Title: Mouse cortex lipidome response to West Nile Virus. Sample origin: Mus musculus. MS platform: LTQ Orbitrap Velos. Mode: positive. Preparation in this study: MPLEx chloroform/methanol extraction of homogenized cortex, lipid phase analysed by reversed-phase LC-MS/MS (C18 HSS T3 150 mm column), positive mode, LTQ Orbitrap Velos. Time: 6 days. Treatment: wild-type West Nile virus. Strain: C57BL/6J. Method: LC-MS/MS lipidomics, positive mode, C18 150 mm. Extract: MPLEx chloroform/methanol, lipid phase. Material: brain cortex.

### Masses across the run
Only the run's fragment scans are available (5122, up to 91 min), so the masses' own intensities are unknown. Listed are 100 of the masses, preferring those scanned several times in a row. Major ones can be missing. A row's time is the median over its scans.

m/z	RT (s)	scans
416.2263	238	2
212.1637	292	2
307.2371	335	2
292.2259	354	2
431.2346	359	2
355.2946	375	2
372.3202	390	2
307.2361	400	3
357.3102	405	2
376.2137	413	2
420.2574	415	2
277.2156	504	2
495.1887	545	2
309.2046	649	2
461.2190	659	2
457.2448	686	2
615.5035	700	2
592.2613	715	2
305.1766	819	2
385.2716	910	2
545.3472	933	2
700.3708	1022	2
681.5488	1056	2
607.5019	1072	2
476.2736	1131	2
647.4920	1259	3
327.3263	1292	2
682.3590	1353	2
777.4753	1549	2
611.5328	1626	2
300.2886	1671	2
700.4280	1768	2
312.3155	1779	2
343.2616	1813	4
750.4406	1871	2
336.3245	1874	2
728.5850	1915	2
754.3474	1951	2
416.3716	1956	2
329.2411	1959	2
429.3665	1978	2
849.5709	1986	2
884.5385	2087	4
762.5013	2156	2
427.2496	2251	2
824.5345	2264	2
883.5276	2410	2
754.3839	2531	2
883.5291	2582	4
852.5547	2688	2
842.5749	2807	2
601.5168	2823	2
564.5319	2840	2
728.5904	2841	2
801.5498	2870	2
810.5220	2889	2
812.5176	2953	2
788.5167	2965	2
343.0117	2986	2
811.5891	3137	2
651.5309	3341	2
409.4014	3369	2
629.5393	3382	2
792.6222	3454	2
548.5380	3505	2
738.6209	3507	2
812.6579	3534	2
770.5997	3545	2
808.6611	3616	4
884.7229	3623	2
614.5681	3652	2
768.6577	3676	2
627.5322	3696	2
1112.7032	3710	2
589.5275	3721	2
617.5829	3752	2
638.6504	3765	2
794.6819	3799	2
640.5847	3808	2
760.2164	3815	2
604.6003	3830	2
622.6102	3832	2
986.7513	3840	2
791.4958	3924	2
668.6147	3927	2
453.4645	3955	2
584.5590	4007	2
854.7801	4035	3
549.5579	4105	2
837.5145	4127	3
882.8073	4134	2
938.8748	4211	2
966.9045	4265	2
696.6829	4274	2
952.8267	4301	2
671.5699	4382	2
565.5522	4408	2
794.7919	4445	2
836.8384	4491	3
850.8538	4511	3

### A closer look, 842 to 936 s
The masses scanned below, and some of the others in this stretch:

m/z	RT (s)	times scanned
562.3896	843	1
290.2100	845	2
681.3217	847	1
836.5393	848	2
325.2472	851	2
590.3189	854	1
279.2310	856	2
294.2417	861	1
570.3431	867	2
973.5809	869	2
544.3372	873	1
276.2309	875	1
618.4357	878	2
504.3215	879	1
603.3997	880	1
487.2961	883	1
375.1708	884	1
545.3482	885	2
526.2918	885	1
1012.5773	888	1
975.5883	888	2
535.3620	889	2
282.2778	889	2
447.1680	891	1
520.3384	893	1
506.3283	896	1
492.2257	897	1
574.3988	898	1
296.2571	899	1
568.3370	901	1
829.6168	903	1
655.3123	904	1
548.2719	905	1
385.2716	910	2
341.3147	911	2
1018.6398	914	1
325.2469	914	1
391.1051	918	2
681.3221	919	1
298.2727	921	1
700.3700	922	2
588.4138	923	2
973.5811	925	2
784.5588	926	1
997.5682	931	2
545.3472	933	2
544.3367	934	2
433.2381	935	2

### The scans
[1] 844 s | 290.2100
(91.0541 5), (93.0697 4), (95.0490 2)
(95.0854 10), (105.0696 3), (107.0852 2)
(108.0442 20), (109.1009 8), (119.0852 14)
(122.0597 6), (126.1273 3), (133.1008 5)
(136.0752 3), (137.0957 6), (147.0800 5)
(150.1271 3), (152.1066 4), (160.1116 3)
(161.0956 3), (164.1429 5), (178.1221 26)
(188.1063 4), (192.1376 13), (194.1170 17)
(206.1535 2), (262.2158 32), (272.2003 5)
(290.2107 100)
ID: Ion formula C18H28NO2+; adduct and structure open. (p = 0.96).
Assigned peaks: 290.2107: C18H28NO2+ (precursor); 272.2003: C18H26NO+ loss of H2O; 262.2158: C17H28NO+ loss of CO; 206.1535: C13H20NO+ loss of C5H8O; 194.1170: C11H16NO2+ loss of C7H12; 192.1376: C12H18NO+ loss of C6H10O; 188.1063: C12H14NO+ loss of C6H14O; 178.1221: C11H16NO+ loss of C7H12O; 164.1429: C11H18N+ loss of C7H10O2; 161.0956: C11H13O+ loss of C7H15NO; 160.1116: C11H14N+ loss of C7H14O2; 152.1066: C9H14NO+ loss of C9H14O; 150.1271: C10H16N+ loss of C8H12O2; 147.0800: C10H11O+ loss of C8H17NO; 137.0957: C9H13O+ loss of C9H15NO; 136.0752: C8H10NO+ loss of C10H18O; 133.1008: C10H13+ loss of C8H15NO2; 126.1273: C8H16N+ loss of C10H12O2; 122.0597: C7H8NO+ loss of C11H20O; 119.0852: C9H11+ loss of C9H17NO2; 109.1009: C8H13+ loss of C10H15NO2; 108.0442: C6H6NO+ loss of C12H22O; 107.0852: C8H11+ loss of C10H17NO2; 105.0696: C8H9+ loss of C10H19NO2; 95.0854: C7H11+ loss of C11H17NO2; 95.0490: C6H7O+ loss of C12H21NO; 93.0697: C7H9+ loss of C11H19NO2; 91.0541: C7H7+ loss of C11H21NO2

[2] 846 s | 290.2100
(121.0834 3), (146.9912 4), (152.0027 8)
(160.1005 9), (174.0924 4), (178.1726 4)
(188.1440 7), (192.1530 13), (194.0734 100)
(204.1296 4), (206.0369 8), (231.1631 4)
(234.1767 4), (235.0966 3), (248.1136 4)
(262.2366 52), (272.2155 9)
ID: Ion formula C18H28NO2+; adduct and structure open. This scan alone may not settle the call. Some main peaks are unassigned, so the spectrum may be mixed.

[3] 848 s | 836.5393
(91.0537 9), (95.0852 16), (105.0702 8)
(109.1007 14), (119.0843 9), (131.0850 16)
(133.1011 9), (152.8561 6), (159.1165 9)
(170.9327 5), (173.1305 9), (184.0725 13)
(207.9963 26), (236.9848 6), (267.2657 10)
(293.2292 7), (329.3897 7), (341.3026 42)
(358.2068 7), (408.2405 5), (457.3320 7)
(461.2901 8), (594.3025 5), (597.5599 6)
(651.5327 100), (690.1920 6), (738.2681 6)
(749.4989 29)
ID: Level 3: PS 40:6 | C46H78NO10P | [M+H]+.
Assigned peaks: 597.5599: C41H73O2+; 461.2901: C27H41O6+; 341.3026: C21H41O3+; 159.1165: C12H15+; 133.1011: C10H13+; 131.0850: C10H11+; 119.0843: C9H11+; 109.1007: C8H13+; 105.0702: C8H9+; 95.0852: C7H11+; 91.0537: C7H7+

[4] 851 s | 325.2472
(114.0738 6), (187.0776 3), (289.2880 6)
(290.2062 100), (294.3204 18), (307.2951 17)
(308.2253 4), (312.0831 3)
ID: Ion formula probably C18H33N2O3+.

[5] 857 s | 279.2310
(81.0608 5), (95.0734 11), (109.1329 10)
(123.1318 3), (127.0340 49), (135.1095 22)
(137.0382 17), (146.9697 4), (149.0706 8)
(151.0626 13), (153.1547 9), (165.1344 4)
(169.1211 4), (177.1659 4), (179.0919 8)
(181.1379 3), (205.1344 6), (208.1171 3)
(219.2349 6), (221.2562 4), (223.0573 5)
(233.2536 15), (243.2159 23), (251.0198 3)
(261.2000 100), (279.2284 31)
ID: Ion formula C18H31O2+; adduct and structure open. This scan alone may not settle the call. Some main peaks are unassigned, so the spectrum may be mixed.

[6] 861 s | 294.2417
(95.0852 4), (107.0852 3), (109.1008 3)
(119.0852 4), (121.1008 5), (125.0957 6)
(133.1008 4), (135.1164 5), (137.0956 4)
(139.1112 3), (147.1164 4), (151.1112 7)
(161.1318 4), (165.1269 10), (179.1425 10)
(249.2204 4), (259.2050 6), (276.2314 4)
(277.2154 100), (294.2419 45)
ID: Ion formula C18H32NO2+; adduct and structure open. (p = 1.00).
Assigned peaks: 294.2419: C18H32NO2+ (precursor); 277.2154: C18H29O2+ loss of NH3; 276.2314: C18H30NO+ loss of H2O; 259.2050: C18H27O+ loss of H2O + NH3; 249.2204: C17H29O+ loss of CH3NO; 179.1425: C12H19O+ loss of C6H13NO; 165.1269: C11H17O+ loss of C7H15NO; 151.1112: C10H15O+ loss of C8H17NO; 137.0956: C9H13O+ loss of C9H19NO; 135.1164: C10H15+ loss of C8H17NO2; 133.1008: C10H13+ loss of C8H19NO2; 125.0957: C8H13O+ loss of C10H19NO; 121.1008: C9H13+ loss of C9H19NO2

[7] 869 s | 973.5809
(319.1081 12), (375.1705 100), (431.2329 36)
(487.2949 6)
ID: Ion formula probably C58H87O8P2+. (p = 0.83).
Assigned peaks: 319.1081: C17H20O4P+

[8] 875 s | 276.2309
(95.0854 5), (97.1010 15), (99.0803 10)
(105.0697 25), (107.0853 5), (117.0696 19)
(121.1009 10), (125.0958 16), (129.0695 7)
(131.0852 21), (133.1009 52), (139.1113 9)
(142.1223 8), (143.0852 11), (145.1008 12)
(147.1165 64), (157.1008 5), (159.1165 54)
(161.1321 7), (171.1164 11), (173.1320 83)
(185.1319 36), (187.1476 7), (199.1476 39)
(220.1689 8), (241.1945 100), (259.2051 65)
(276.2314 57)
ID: Ion formula C18H30NO+; adduct and structure open. (p = 0.99).
Assigned peaks: 276.2314: C18H30NO+ (precursor); 259.2051: C18H27O+ loss of NH3; 241.1945: C18H25+ loss of H2O + NH3; 220.1689: C14H22NO+ loss of C4H8; 199.1476: C15H19+; 187.1476: C14H19+ loss of C4H11NO; 173.1320: C13H17+ loss of C5H13NO; 161.1321: C12H17+ loss of C6H13NO; 159.1165: C12H15+ loss of C6H15NO; 147.1165: C11H15+ loss of C7H15NO; 145.1008: C11H13+ loss of C7H17NO; 143.0852: C11H11+; 142.1223: C8H16NO+ loss of C10H14; 139.1113: C9H15O+ loss of C9H15N; 133.1009: C10H13+ loss of C8H17NO; 131.0852: C10H11+ loss of C8H19NO; 129.0695: C10H9+; 125.0958: C8H13O+ loss of C10H17N; 121.1009: C9H13+ loss of C9H17NO; 117.0696: C9H9+ loss of C9H21NO; 107.0853: C8H11+ loss of C10H19NO; 105.0697: C8H9+ loss of C10H21NO; 99.0803: C6H11O+ loss of C12H19N; 97.1010: C7H13+ loss of C11H17NO; 95.0854: C7H11+ loss of C11H19NO

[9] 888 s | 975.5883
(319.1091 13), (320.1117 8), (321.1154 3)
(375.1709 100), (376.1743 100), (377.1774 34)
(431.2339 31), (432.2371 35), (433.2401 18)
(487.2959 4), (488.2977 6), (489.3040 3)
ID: Ion formula probably C58H87O8P2+. The selected precursor is its M+2 isotope peak. (p = 0.70)

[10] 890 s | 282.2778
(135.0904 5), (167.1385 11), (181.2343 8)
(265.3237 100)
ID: Ion formula C18H36NO+; adduct and structure open. Some main peaks are unassigned, so the spectrum may be mixed.

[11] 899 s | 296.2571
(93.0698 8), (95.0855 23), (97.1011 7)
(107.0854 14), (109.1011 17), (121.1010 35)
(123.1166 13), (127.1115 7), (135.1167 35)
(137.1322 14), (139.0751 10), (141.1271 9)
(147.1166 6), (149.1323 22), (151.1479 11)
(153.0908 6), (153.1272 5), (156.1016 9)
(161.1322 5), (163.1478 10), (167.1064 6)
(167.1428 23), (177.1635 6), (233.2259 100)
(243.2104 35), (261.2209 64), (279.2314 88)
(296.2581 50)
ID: Ion formula C18H34NO2+; adduct and structure open. (p = 1.00).
Assigned peaks: 296.2581: C18H34NO2+ (precursor); 279.2314: C18H31O2+ loss of NH3; 261.2209: C18H29O+ loss of H2O + NH3; 243.2104: C18H27+ loss of 2 H2O + NH3; 233.2259: C17H29+ loss of CH5NO2; 177.1635: C13H21+ loss of C5H13NO2; 167.1428: C11H19O+ loss of C7H15NO; 167.1064: C10H15O2+ loss of C8H19N; 163.1478: C12H19+ loss of C6H15NO2; 161.1322: C12H17+; 156.1016: C8H14NO2+ loss of C10H20; 153.1272: C10H17O+ loss of C8H17NO; 153.0908: C9H13O2+ loss of C9H21N; 151.1479: C11H19+ loss of C7H15NO2; 149.1323: C11H17+ loss of C7H17NO2; 147.1166: C11H15+; 141.1271: C9H17O+ loss of C9H17NO; 139.0751: C8H11O2+ loss of C10H23N; 137.1322: C10H17+ loss of C8H17NO2; 135.1167: C10H15+ loss of C8H19NO2; 127.1115: C8H15O+ loss of C10H19NO; 123.1166: C9H15+ loss of C9H19NO2; 121.1010: C9H13+ loss of C9H21NO2; 109.1011: C8H13+ loss of C10H21NO2; 107.0854: C8H11+ loss of C10H23NO2; 97.1011: C7H13+ loss of C11H21NO2; 95.0855: C7H11+; 93.0698: C7H9+

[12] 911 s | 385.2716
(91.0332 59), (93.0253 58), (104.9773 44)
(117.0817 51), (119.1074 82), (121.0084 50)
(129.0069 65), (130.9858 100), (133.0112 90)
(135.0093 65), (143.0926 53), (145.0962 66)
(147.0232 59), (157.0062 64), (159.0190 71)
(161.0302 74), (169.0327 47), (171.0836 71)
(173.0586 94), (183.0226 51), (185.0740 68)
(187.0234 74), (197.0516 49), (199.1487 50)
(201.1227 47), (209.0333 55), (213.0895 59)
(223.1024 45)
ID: Ion formula probably C25H37O3+. Some main peaks are unassigned, so the spectrum may be mixed.

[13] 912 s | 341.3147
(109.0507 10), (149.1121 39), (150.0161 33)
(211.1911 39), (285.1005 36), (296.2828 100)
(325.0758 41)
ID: Tentatively the lipid NAE 18:2 (C20H37NO2, [M+NH4]+).

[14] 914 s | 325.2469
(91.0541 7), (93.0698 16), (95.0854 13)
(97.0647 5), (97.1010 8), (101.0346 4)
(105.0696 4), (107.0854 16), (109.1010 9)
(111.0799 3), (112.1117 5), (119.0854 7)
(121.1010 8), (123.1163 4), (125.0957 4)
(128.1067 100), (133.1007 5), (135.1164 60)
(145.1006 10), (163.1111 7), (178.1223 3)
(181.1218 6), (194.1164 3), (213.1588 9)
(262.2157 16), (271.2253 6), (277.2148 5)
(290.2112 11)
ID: Ion formula C18H33N2O3+; adduct and structure open. (p = 0.96).
Assigned peaks: 290.2112: C18H28NO2+ loss of H2O + NH3; 271.2253: C16H31O3+ loss of C2H2N2; 262.2157: C17H28NO+ loss of CH5NO2; 213.1588: C11H21N2O2+ loss of C7H12O; 181.1218: C11H17O2+ loss of C7H16N2O; 163.1111: C11H15O+ loss of C7H18N2O2; 145.1006: C11H13+; 135.1164: C10H15+ loss of C8H18N2O3; 133.1007: C10H13+ loss of C8H20N2O3; 128.1067: C7H14NO+ loss of C11H19NO2; 125.0957: C8H13O+; 121.1010: C9H13+; 119.0854: C9H11+; 112.1117: C7H14N+; 109.1010: C8H13+; 107.0854: C8H11+; 97.1010: C7H13+; 97.0647: C6H9O+; 95.0854: C7H11+; 93.0698: C7H9+; 91.0541: C7H7+

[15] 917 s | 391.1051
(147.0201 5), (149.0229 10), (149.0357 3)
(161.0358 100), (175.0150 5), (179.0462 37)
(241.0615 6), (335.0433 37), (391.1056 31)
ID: Reads as metal adduct ion. (p = 0.65)

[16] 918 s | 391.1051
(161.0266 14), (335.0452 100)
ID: Formula candidates: C17H19N4O5S+ 0.47. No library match.

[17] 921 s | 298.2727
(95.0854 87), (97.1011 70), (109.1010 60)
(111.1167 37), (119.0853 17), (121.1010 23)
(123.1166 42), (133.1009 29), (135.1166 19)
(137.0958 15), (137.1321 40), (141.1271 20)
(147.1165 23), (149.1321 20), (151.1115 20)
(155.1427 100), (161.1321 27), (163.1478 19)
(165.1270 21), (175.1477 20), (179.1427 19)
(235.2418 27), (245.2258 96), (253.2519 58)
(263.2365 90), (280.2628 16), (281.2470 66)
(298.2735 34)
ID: Ion formula C18H36NO2+; adduct and structure open. (p = 1.00).
Assigned peaks: 298.2735: C18H36NO2+ (precursor); 281.2470: C18H33O2+ loss of NH3; 280.2628: C18H34NO+ loss of H2O; 263.2365: C18H31O+ loss of H2O + NH3; 253.2519: C17H33O+ loss of CH3NO; 245.2258: C18H29+ loss of 2 H2O + NH3; 235.2418: C17H31+ loss of CH5NO2; 163.1478: C12H19+; 161.1321: C12H17+; 155.1427: C10H19O+ loss of C8H17NO; 151.1115: C10H15O+; 149.1321: C11H17+; 147.1165: C11H15+; 141.1271: C9H17O+ loss of C9H19NO; 137.1321: C10H17+ loss of C8H19NO2; 137.0958: C9H13O+; 135.1166: C10H15+; 133.1009: C10H13+; 123.1166: C9H15+ loss of C9H21NO2; 121.1010: C9H13+; 119.0853: C9H11+; 111.1167: C8H15+ loss of C10H21NO2; 109.1010: C8H13+ loss of C10H23NO2; 97.1011: C7H13+; 95.0854: C7H11+
Candidates for C18H35NO2 [M+H]+, with the chance of each: CCCCCCCCCC(=O)CCCCCCCC(N)=O (in silico): 13%; 10-oxooctadecanamide, CCCCCCCCC(=O)CCCCCCCCC(N)=O: 3%; none of these: 84%

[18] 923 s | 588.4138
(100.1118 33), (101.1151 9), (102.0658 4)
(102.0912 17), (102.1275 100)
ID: Fragments with one fitting formula: 102.1275 C6H16N+, 102.0912 C5H12NO+, 100.1118 C6H14N+. Formula candidates: C37H54N3O3+ 0.28. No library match.

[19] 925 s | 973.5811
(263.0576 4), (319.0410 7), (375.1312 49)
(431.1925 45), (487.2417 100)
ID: Ion formula probably C58H87O8P2+. This scan alone may not settle the call. (p = 0.82).
Assigned peaks: 487.2417: C38H31+; 375.1312: C13H29O8P2+

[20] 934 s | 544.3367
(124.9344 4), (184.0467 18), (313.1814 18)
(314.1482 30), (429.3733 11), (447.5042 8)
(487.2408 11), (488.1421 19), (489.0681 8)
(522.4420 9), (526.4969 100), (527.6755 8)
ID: Ion formula C28H51NO7P+; adduct and structure open. This scan alone may not settle the call. Some main peaks are unassigned, so the spectrum may be mixed.

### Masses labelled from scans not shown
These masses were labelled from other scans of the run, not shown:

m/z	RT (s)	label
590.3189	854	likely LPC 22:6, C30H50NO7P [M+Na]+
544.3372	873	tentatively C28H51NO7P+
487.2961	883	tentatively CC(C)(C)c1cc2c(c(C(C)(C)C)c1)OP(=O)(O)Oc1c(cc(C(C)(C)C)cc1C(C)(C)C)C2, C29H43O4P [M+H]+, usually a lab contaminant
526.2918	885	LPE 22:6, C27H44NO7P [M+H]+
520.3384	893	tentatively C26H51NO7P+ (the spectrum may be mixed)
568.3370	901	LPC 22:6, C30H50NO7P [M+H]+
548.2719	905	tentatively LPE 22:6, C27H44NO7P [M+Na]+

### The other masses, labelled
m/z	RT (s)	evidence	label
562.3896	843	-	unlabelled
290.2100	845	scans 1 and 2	C18H28NO2+
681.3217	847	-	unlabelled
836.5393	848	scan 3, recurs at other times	PS 40:6, C46H78NO10P [M+H]+ (perhaps background, or a peak's tail)
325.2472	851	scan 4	tentatively C18H33N2O3+
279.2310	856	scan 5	probably C18H31O2+ (the spectrum may be mixed)
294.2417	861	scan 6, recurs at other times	C18H32NO2+ (perhaps background, or a peak's tail)
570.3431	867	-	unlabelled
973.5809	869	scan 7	tentatively C58H87O8P2+
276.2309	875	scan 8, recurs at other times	C18H30NO+ (perhaps background, or a peak's tail)
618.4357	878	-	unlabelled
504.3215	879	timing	probably [M+NH4]+ of the molecule that gives 487.2961 (C29H43O4P), usually a lab contaminant
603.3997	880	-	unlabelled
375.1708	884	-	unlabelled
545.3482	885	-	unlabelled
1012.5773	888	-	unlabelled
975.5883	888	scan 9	perhaps an isotope peak of C58H87O8P2+
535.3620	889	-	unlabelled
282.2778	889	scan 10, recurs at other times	probably C18H36NO+ (the spectrum may be mixed) (perhaps background, or a peak's tail)
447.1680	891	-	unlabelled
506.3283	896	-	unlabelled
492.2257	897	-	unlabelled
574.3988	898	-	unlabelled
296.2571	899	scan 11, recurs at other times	C18H34NO2+ (perhaps background, or a peak's tail)
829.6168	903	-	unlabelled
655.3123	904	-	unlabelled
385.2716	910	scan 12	tentatively C25H37O3+ (the spectrum may be mixed)
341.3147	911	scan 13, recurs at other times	tentatively NAE 18:2, C20H37NO2 [M+NH4]+ (perhaps background, or a peak's tail)
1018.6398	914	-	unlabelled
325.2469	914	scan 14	C18H33N2O3+
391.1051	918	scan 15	probably a metal adduct ion
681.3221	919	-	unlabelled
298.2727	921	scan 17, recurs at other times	C18H36NO2+ (perhaps background, or a peak's tail)
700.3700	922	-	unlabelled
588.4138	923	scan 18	unlabelled
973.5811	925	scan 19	tentatively C58H87O8P2+
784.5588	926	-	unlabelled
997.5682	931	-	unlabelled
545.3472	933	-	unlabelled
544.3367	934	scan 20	probably C28H51NO7P+ (the spectrum may be mixed)
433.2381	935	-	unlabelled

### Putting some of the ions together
- At 883 s, 2 masses probably come from one molecule, tentatively CC(C)(C)c1cc2c(c(C(C)(C)C)c1)OP(=O)(O)Oc1c(cc(C(C)(C)C)cc1C(C)(C)C)C2 (C29H43O4P), usually a lab contaminant: 487.2961 [M+H]+ and 504.3215 [M+NH4]+.